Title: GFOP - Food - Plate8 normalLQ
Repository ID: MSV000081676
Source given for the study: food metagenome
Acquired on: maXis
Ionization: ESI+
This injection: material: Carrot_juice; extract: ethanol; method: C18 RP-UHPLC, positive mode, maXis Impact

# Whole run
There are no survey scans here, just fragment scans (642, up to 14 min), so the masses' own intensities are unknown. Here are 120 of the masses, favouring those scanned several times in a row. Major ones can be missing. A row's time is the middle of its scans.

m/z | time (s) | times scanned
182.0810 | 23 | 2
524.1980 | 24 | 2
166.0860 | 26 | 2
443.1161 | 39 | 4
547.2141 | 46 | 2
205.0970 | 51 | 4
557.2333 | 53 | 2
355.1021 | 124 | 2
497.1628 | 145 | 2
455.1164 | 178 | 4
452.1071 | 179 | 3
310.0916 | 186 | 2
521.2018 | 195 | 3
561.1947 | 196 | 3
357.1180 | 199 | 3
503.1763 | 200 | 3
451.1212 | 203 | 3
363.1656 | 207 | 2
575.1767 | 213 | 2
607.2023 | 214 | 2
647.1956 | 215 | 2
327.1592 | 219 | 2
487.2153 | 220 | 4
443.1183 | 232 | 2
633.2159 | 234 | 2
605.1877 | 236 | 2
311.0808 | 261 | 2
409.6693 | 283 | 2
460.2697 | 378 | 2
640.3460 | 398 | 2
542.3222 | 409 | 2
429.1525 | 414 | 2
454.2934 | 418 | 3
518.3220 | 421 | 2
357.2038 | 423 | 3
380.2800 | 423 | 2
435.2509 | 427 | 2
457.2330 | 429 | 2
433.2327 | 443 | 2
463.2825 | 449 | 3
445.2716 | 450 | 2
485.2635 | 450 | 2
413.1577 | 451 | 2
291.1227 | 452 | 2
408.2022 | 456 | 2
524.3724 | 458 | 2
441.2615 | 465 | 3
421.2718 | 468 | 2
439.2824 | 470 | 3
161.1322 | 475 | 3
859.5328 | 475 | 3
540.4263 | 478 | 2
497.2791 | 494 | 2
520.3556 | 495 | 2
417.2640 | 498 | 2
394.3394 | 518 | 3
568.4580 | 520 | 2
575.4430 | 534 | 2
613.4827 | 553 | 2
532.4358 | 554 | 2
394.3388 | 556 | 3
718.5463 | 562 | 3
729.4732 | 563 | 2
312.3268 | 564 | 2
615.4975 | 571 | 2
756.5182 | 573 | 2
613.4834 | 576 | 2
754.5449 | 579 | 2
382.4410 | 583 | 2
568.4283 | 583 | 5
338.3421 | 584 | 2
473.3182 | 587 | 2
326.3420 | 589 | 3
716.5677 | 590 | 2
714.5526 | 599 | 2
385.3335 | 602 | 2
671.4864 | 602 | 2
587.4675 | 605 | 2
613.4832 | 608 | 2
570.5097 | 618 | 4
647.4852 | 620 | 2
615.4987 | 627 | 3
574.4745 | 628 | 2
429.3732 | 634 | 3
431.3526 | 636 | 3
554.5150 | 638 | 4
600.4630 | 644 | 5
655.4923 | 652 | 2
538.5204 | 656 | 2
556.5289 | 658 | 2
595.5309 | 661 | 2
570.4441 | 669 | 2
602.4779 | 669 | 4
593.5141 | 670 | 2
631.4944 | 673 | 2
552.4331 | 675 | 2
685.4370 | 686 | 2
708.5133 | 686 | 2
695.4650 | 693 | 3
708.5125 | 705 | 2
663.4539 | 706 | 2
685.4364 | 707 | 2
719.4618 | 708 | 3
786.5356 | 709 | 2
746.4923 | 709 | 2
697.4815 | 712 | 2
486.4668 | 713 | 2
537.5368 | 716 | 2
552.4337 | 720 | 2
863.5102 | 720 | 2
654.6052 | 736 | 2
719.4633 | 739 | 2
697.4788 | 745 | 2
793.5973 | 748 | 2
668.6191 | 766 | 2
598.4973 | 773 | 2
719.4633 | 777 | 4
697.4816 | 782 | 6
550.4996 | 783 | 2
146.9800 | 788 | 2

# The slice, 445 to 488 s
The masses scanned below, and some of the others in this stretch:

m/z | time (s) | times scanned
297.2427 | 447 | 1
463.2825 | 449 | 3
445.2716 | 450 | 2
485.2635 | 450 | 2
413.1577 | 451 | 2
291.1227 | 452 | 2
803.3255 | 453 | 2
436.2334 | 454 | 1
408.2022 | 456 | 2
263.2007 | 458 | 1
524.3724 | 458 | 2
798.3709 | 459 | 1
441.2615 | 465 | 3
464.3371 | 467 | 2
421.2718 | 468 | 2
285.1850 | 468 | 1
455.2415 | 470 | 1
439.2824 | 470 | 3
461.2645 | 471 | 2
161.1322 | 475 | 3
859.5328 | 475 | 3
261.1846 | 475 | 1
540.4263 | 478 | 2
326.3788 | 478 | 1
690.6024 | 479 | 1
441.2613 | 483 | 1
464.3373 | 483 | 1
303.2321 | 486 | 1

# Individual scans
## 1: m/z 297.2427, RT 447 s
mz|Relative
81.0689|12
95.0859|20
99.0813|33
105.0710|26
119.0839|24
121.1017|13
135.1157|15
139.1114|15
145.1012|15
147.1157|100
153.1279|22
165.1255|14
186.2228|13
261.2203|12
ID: Losses from the precursor: 2 H2O to 261.2203. Fragments with one fitting formula: 139.1114 C9H15O+, 121.1017 C9H13+, 95.0859 C7H11+.

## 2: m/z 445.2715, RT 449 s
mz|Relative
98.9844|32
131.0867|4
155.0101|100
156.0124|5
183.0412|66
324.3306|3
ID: The ion is C23H42O6P+. This ion alone may not settle the call. Confidence 0.96.

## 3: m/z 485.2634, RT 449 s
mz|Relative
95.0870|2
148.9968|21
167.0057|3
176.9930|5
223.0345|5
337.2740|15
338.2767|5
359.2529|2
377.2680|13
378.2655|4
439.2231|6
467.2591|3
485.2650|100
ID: [M+Na]+ of C23H43O7P; a weak lead is CCCCCC=CCC=CCCCCCCCC(=O)OCC(O)COP(=O)(O)OCC or something close to it. Confidence 0.56. Likely class: Glycerophospholipids.

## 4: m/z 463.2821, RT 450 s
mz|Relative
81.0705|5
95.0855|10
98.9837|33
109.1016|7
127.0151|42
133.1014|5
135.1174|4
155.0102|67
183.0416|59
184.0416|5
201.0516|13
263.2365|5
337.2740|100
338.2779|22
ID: Appears at about the same time as scan 3, and together they fit one molecule, C23H43O7P, as [M+Na]+ there and [M+H]+ here. [M+H]+ of C23H43O7P; a weak lead is CCCCCC=CCC=CCCCCCCCC(=O)OCC(O)COP(=O)(O)OCC or something close to it. Confidence 0.52. Likely class: Glycerophospholipids.
Chance of each structure for C23H43O7P [M+H]+:
  CCCCCC=CCC=CCCCCCCCC(=O)OCC(O)COP(=O)(O)OCC, p=0.41
  CCCCCC=CCC=CCCCCCCCC(=O)OC(CO)COP(=O)(O)OCC (in silico), p=0.05
  none of these, p=0.54

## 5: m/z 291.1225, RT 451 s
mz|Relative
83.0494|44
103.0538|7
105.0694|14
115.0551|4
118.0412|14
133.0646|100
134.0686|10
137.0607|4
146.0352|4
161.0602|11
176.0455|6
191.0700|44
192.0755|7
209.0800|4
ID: The ion is C16H19O5+. Confidence 0.97. Likely class: Benzodioxoles.
Chance of each structure for C16H18O5 [M+H]+:
  CC=C(C)C(=O)OCC=Cc1cc(OC)c2c(c1)OCO2 (in silico), p=0.10
  CC=C(C)C(=O)OC(=CC)c1cc(OC)c2c(c1)OCO2 (in silico), p=0.05
  COc1cc(C=CCOC(=O)C=C(C)C)cc2c1OCO2 (in silico), p=0.04
  none of these, p=0.81

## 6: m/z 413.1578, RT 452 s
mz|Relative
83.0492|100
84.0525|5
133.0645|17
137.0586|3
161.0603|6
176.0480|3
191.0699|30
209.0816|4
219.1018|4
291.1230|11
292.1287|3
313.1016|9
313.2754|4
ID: Tentatively CC=C(C)C(=O)OC(C)C(OC(=O)C(C)=CC)c1cc(OC)c2c(c1)OCO2 (C21H26O7, [M+Na]+). Confidence 0.50. Likely class: Benzodioxoles.
Chance of each structure for C21H26O7 [M+Na]+:
  CC=C(C)C(=O)OC(C)C(OC(=O)C(C)=CC)c1cc(OC)c2c(c1)OCO2, p=0.50
  none of these, p=0.50

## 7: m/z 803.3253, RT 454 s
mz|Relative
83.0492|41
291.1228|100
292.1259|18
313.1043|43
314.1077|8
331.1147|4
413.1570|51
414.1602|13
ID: Comes out with scan 6, and together they fit one molecule, C21H26O7, as [M+Na]+ there and [2M+Na]+ here. The ion is then C42H52NaO14+.

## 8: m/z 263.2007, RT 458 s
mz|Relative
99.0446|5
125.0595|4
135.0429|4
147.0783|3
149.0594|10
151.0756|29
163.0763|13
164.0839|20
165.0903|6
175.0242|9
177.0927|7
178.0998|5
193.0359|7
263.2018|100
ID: Fragments with one fitting formula: 151.0756 C9H11O2+, 125.0595 C7H9O2+, 99.0446 C5H7O2+.

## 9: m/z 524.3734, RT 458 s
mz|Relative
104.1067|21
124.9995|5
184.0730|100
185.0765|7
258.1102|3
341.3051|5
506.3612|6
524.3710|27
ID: Assigned product ions: 506.3612 C26H53NO6P+, 341.3051 C21H41O3+, 184.0730 C5H15NO4P+, 104.1067 C5H14NO+. lysophosphatidylcholine; LPC 18:0; C26H54NO7P; [M+H]+. Branching and the place of the chain on the backbone are not determined.

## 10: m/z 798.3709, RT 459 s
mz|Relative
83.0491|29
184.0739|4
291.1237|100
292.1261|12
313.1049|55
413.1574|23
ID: Ion C42H56NO14+, likely [2M+NH4]+ of C21H26O7; structure open. This ion alone may not settle the call. Confidence 0.89.

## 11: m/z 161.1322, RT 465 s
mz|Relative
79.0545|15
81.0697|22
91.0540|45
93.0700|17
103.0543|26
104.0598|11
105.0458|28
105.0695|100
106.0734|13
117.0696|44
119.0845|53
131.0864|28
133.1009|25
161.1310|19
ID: The ion is C12H17+. Confidence 1.00.

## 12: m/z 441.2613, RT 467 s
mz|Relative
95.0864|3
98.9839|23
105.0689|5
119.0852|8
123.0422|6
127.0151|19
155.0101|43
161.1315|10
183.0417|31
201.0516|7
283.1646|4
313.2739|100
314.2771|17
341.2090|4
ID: Fragments: 313.2739 C19H37O3+, 183.0417 C5H12O5P+, 161.1315 C12H17+, 155.0101 C3H8O5P+, 127.0151 C2H8O4P+, 98.9839 H4O4P+. Ion C20H42O8P+, likely [M+H]+ of C20H41O8P; structure open. Confidence 0.80.
Chance of each structure for C20H41O8P [M+H]+:
  CCCCCCCCCCCCCCCC(=O)OC(COCO)COP(=O)(O)O, p=0.07
  CCCCCCCCCCCCCC(=O)OCC(O)COP(=O)(O)OCC(C)O, p=0.04
  none of these, p=0.89

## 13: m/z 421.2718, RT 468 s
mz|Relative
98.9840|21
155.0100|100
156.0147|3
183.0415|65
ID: Tentative composition C21H42O6P+. Confidence 0.58.

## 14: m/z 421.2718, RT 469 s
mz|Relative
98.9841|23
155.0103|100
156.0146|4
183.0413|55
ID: The ion is C21H42O6P+. This ion alone may not settle the call. Confidence 0.94.

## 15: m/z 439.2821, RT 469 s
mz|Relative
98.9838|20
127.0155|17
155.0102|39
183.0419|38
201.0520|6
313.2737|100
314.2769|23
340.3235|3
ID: Peaks explained: 313.2737 C19H37O3+, 155.0102 C3H8O5P+. [M+H]+ of C21H43O7P; a weak lead is CCCCCCCCCCCCCCCC(=O)OCC(O)COP(=O)(O)OCC or something close to it. Confidence 0.69. Likely class: Glycerophospholipids.

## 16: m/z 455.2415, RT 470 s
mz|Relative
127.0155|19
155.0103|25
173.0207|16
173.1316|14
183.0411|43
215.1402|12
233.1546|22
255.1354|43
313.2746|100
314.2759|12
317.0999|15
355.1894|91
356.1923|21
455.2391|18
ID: Ion C25H36NaO6+, likely [M+Na]+ of C25H36O6; structure open. A better scan would help confirm this. Confidence 0.86.

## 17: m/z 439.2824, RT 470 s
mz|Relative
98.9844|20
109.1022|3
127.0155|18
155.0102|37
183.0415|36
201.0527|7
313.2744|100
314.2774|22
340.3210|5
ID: Peaks explained: 313.2744 C19H37O3+, 183.0415 C5H12O5P+, 155.0102 C3H8O5P+, 98.9844 H4O4P+. [M+H]+ of C21H43O7P; a weak lead is CCCCCCCCCCCCCCCC(=O)OCC(O)COP(=O)(O)OCC or something close to it. Confidence 0.69. Likely class: Glycerophospholipids.

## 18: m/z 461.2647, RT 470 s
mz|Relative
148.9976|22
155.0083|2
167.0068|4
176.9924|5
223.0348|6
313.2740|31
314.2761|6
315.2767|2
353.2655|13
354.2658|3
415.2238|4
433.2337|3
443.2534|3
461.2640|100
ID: Appears at about the same time as scan 15, and together they fit one molecule, C21H43O7P, as [M+H]+ there and [M+Na]+ here. [M+Na]+ of C21H43O7P; a weak lead is CCCCCCCCCCCCCCCC(=O)OCC(O)COP(=O)(O)OCC or something close to it. Confidence 0.67. Likely class: Glycerophospholipids.

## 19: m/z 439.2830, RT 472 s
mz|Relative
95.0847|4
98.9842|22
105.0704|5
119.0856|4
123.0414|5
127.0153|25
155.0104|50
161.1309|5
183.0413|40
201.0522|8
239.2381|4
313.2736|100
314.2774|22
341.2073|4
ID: [M+H]+ of C21H43O7P; a weak lead is CCCCCCCCCCCCCCCC(=O)OCC(O)COP(=O)(O)OCC or something close to it. Confidence 0.68. Likely class: Glycerophospholipids.

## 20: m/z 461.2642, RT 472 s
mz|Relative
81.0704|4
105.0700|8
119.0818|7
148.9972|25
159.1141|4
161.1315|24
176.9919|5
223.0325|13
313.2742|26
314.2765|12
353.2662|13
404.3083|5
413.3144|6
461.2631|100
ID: Comes out with scan 15, and together they fit one molecule, C21H43O7P, as [M+H]+ there and [M+Na]+ here. [M+Na]+ of C21H43O7P; a weak lead is CCCCCCCCCCCCCCCC(=O)OCC(O)COP(=O)(O)OCC or something close to it. Confidence 0.63. Likely class: Glycerophospholipids.

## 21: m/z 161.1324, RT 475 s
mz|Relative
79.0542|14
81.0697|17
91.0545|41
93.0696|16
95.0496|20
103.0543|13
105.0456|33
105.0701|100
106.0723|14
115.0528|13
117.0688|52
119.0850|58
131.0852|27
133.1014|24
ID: Assigned ions: 133.1014 C10H13+, 131.0852 C10H11+, 119.0850 C9H11+, 117.0688 C9H9+, 105.0701 C8H9+, 91.0545 C7H7+. The ion is C12H17+. Confidence 1.00.

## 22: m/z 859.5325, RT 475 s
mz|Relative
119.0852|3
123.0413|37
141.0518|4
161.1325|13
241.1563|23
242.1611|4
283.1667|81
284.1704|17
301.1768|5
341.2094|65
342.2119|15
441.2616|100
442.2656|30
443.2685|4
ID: Tentative composition C50H76NaO10+. Confidence 0.80. Likely class: Prenol lipids.

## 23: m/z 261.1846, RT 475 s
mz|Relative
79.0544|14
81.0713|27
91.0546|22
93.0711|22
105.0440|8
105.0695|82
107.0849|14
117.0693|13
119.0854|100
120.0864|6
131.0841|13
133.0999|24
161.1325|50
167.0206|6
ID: The ion is C17H25O2+. A better scan would help confirm this. Confidence 0.93.
Chance of each structure for C17H24O2 [M+H]+:
  Panaxydol, C=CC(O)C#CC#CCC1OC1CCCCCCC, p=0.06
  falcarindiol, C=CC(O)C#CC#CC(O)C=CCCCCCCC, p=0.04
  1-(3-methoxy-4-methylphenyl)non-4-en-3-one, CCCCC=CC(=O)CCc1ccc(C)c(OC)c1, p=0.03
  none of these, p=0.87

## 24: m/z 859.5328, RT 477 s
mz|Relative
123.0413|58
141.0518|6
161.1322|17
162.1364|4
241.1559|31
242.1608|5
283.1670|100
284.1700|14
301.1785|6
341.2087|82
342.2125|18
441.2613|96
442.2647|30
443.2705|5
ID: Tentative composition C50H76NaO10+. Confidence 0.80. Likely class: Prenol lipids.

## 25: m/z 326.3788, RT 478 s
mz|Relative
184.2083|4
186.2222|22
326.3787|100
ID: Likely Didecyl-dimethylammonium, CCCCCCCCCC[N+](C)(C)CCCCCCCCCC or a close isomer (C22H48N, [M]+). A better scan would help confirm this. Confidence 0.77.

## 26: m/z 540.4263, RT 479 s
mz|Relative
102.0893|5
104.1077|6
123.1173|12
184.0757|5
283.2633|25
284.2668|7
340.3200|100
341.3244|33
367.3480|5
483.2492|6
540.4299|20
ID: Assigned product ions: 340.3200 C21H42NO2+, 283.2633 C18H35O2+, 123.1173 C9H15+, 104.1077 C5H14NO+. Ion C31H58NO6+, likely [M+H]+ of C31H57NO6; structure open. Confidence 0.80. Likely class: Fatty Acyls.
Chance of each structure for C31H57NO6 [M+H]+:
  CCCCCCCCCCCCCCCC(=O)OCCN1C(C)(C)CC(OC(=O)CCC(=O)O)CC1(C)C (in silico), p=0.23
  none of these, p=0.77

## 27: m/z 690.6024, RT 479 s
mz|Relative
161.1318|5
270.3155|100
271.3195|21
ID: Tentative composition C43H80NO5+. Confidence 0.72.

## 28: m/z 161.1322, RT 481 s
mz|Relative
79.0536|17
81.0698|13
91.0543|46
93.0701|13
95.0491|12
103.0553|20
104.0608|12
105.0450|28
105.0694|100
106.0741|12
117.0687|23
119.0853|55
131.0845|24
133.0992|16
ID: The ion is C12H17+. Confidence 0.99.
Chance of each structure for C12H18O [M+H-H2O]+:
  1-ethenyl-2-methyl-5-prop-1-en-2-ylcyclohex-2-en-1-ol, C=CC1(O)CC(C(=C)C)CC=C1C, p=0.19
  none of these, p=0.81

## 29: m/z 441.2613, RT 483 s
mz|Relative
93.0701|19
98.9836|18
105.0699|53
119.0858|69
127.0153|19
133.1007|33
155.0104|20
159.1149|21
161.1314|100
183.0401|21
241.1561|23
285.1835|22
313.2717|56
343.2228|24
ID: Assigned product ions: 343.2228 C20H32NaO3+, 241.1561 C15H22NaO+, 161.1314 C12H17+, 133.1007 C10H13+, 119.0858 C9H11+, 105.0699 C8H9+. Tentative composition C25H38NaO5+. Confidence 0.54. Likely class: Prenol lipids.
Chance of each structure for C25H38O5 [M+Na]+:
  CC=C(C)C(=O)OC1C=C(C)CCC=C(C)CC(OC(=O)C(C)=CC)C1C(C)(C)O, p=0.16
  C=C(C(CC1OC1(C)C)OC(=O)C(C)=CC)C1CCC(C)CC1OC(=O)C(C)=CC, p=0.11
  C=C(C)C1CC2(C)C(C)CC(OC(=O)C(C)=CC)CC2C(OC(=O)C(C)=CC)C1O, p=0.06
  none of these, p=0.67

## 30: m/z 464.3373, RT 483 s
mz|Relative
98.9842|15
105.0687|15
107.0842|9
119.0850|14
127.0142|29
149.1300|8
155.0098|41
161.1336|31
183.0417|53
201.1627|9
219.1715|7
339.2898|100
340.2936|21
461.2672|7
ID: Tentative composition C27H46NO5+.

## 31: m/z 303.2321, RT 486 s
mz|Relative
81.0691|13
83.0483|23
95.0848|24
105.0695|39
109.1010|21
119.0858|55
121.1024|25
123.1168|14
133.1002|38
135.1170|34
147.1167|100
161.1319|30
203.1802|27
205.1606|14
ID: Fragments: 147.1167 C11H15+, 119.0858 C9H11+, 105.0695 C8H9+. The ion is C20H31O2+. Confidence 1.00.

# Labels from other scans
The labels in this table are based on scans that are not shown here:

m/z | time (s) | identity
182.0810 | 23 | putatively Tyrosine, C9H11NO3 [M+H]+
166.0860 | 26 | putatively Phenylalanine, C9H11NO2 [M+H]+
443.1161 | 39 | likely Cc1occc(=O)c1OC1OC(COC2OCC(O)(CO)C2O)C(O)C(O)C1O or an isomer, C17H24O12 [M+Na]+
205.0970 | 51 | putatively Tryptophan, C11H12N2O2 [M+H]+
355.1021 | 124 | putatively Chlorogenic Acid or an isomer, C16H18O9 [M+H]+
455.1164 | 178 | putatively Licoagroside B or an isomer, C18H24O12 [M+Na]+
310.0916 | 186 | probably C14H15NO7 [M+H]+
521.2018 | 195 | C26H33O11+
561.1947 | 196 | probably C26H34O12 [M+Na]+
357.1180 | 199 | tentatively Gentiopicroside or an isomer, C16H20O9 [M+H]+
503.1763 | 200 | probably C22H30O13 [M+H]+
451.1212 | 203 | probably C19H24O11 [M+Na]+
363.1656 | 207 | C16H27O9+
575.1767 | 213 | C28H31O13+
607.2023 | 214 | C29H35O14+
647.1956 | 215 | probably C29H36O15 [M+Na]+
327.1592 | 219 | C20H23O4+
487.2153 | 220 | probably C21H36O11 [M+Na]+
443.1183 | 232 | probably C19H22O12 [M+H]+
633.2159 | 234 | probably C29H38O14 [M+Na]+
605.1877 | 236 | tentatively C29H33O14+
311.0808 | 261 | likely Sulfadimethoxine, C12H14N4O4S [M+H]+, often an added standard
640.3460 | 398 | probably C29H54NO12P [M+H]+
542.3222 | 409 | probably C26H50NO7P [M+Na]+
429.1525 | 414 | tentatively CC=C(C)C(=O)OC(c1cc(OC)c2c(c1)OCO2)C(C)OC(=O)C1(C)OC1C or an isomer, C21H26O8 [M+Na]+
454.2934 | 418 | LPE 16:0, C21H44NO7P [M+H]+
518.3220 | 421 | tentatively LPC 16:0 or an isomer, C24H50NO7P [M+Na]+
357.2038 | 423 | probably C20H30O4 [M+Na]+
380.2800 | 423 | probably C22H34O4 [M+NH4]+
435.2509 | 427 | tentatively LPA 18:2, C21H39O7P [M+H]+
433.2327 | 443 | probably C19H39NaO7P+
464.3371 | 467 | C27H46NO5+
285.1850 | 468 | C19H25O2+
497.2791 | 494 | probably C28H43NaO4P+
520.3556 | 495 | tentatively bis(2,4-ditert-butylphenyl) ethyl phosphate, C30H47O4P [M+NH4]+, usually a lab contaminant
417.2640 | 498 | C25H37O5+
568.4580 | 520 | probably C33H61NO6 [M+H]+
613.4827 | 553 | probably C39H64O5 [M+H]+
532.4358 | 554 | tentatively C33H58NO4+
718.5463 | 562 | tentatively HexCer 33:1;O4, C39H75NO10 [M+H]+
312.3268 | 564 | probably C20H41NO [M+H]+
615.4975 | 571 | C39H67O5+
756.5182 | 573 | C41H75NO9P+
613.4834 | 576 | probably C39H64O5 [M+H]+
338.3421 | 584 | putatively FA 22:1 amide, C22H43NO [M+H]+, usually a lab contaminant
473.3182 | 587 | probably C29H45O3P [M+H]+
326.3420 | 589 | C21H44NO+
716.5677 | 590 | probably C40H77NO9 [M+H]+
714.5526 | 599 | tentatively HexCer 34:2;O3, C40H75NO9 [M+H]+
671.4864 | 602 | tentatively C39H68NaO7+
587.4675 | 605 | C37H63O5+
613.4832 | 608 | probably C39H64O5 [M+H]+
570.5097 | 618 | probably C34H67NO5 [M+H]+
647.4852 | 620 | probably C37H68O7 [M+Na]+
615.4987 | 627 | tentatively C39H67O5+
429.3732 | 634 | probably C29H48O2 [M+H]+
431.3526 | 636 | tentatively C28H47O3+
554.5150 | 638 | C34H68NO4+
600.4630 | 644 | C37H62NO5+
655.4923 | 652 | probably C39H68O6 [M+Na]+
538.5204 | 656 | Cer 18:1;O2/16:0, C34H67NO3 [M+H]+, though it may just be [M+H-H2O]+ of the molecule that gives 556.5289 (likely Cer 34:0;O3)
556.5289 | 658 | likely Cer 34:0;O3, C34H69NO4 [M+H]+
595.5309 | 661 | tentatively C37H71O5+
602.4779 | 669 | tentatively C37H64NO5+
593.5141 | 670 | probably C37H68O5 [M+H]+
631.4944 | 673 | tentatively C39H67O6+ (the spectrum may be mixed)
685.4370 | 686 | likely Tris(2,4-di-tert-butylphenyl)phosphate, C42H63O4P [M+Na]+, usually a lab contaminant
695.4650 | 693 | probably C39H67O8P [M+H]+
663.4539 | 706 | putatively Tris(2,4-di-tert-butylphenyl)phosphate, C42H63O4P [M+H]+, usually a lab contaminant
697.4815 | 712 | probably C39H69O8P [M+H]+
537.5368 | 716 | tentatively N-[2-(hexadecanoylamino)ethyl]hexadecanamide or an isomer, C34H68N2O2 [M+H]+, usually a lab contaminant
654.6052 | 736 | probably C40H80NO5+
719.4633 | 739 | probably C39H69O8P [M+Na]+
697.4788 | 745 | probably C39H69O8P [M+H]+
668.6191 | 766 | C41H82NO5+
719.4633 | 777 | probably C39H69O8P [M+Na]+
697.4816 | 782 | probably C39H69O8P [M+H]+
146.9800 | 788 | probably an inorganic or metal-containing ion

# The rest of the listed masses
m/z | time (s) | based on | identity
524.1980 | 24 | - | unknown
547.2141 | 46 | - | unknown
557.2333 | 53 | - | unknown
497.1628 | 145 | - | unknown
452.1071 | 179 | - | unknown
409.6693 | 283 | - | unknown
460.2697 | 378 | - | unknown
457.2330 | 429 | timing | probably [M+Na]+ of the molecule that gives 435.2509 (tentatively LPA 18:2)
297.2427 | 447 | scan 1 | unknown
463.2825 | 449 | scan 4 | tentatively CCCCCC=CCC=CCCCCCCCC(=O)OCC(O)COP(=O)(O)OCC or an isomer, C23H43O7P [M+H]+
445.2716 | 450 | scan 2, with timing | probably [M+H-H2O]+ of the molecule that gives 463.2825 (tentatively CCCCCC=CCC=CCCCCCCCC(=O)OCC(O)COP(=O)(O)OCC or an isomer)
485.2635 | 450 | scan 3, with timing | probably [M+Na]+ of the molecule that gives 463.2825 (tentatively CCCCCC=CCC=CCCCCCCCC(=O)OCC(O)COP(=O)(O)OCC or an isomer)
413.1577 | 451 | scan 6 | tentatively CC=C(C)C(=O)OC(C)C(OC(=O)C(C)=CC)c1cc(OC)c2c(c1)OCO2, C21H26O7 [M+Na]+
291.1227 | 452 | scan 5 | C16H19O5+
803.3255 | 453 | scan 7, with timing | probably [2M+Na]+ of the molecule that gives 413.1577 (C21H26O7)
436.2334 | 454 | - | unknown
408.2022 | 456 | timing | probably [M+NH4]+ of the molecule that gives 413.1577 (C21H26O7)
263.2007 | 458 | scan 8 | unknown
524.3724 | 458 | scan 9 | LPC 18:0, C26H54NO7P [M+H]+
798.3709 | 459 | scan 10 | probably C21H26O7 [2M+NH4]+
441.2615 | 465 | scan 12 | probably C20H41O8P [M+H]+
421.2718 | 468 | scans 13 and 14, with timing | probably [M+H-H2O]+ of the molecule that gives 439.2824 (tentatively CCCCCCCCCCCCCCCC(=O)OCC(O)COP(=O)(O)OCC or an isomer)
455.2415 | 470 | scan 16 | probably C25H36O6 [M+Na]+
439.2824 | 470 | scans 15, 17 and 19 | tentatively CCCCCCCCCCCCCCCC(=O)OCC(O)COP(=O)(O)OCC or an isomer, C21H43O7P [M+H]+
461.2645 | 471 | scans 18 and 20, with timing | probably [M+Na]+ of the molecule that gives 439.2824 (tentatively CCCCCCCCCCCCCCCC(=O)OCC(O)COP(=O)(O)OCC or an isomer)
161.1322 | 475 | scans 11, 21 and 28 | C12H17+
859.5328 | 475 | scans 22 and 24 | tentatively C50H76NaO10+
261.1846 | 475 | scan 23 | probably C17H25O2+
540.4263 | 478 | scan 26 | probably C31H57NO6 [M+H]+
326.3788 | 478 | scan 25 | likely Didecyl-dimethylammonium or an isomer, C22H48N [M]+, usually a lab contaminant
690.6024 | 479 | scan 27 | tentatively C43H80NO5+
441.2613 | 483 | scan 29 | tentatively C25H38NaO5+
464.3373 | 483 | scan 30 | tentatively C27H46NO5+
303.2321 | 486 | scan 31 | C20H31O2+
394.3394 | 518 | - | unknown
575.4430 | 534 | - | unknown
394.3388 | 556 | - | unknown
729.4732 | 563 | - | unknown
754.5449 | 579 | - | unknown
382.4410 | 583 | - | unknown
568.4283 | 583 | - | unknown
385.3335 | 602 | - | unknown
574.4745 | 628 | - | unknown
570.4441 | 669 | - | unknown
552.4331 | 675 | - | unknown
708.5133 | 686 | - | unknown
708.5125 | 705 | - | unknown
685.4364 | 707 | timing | probably [M+Na]+ of the molecule that gives 663.4539 (putatively Tris(2,4-di-tert-butylphenyl)phosphate), usually a lab contaminant
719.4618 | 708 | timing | probably [M+Na]+ of the molecule that gives 697.4815 (C39H69O8P)
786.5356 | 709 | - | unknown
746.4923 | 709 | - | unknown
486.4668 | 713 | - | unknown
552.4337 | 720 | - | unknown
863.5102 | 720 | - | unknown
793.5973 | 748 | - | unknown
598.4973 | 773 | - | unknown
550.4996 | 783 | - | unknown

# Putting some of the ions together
- At 427 s, 2 masses probably come from one molecule, tentatively LPA 18:2 (C21H39O7P): 435.2509 [M+H]+ and 457.2330 [M+Na]+.
- At 449 s, 3 masses probably come from one molecule, tentatively CCCCCC=CCC=CCCCCCCCC(=O)OCC(O)COP(=O)(O)OCC or an isomer (C23H43O7P): 463.2825 [M+H]+, 485.2635 [M+Na]+ and 445.2716 [M+H-H2O]+.
- At 451 s, 3 masses probably come from one molecule, tentatively CC=C(C)C(=O)OC(C)C(OC(=O)C(C)=CC)c1cc(OC)c2c(c1)OCO2 (C21H26O7): 413.1577 [M+Na]+, 408.2022 [M+NH4]+ and 803.3255 [2M+Na]+.
- At 470 s, 3 masses probably come from one molecule, tentatively CCCCCCCCCCCCCCCC(=O)OCC(O)COP(=O)(O)OCC or an isomer (C21H43O7P): 439.2824 [M+H]+, 461.2645 [M+Na]+ and 421.2718 [M+H-H2O]+.
- At 706 s, 2 masses probably come from one molecule, putatively Tris(2,4-di-tert-butylphenyl)phosphate (C42H63O4P), usually a lab contaminant: 663.4539 [M+H]+ and 685.4364 [M+Na]+.
- At 712 s, 2 masses probably come from one molecule, C39H69O8P: 697.4815 [M+H]+ and 719.4618 [M+Na]+.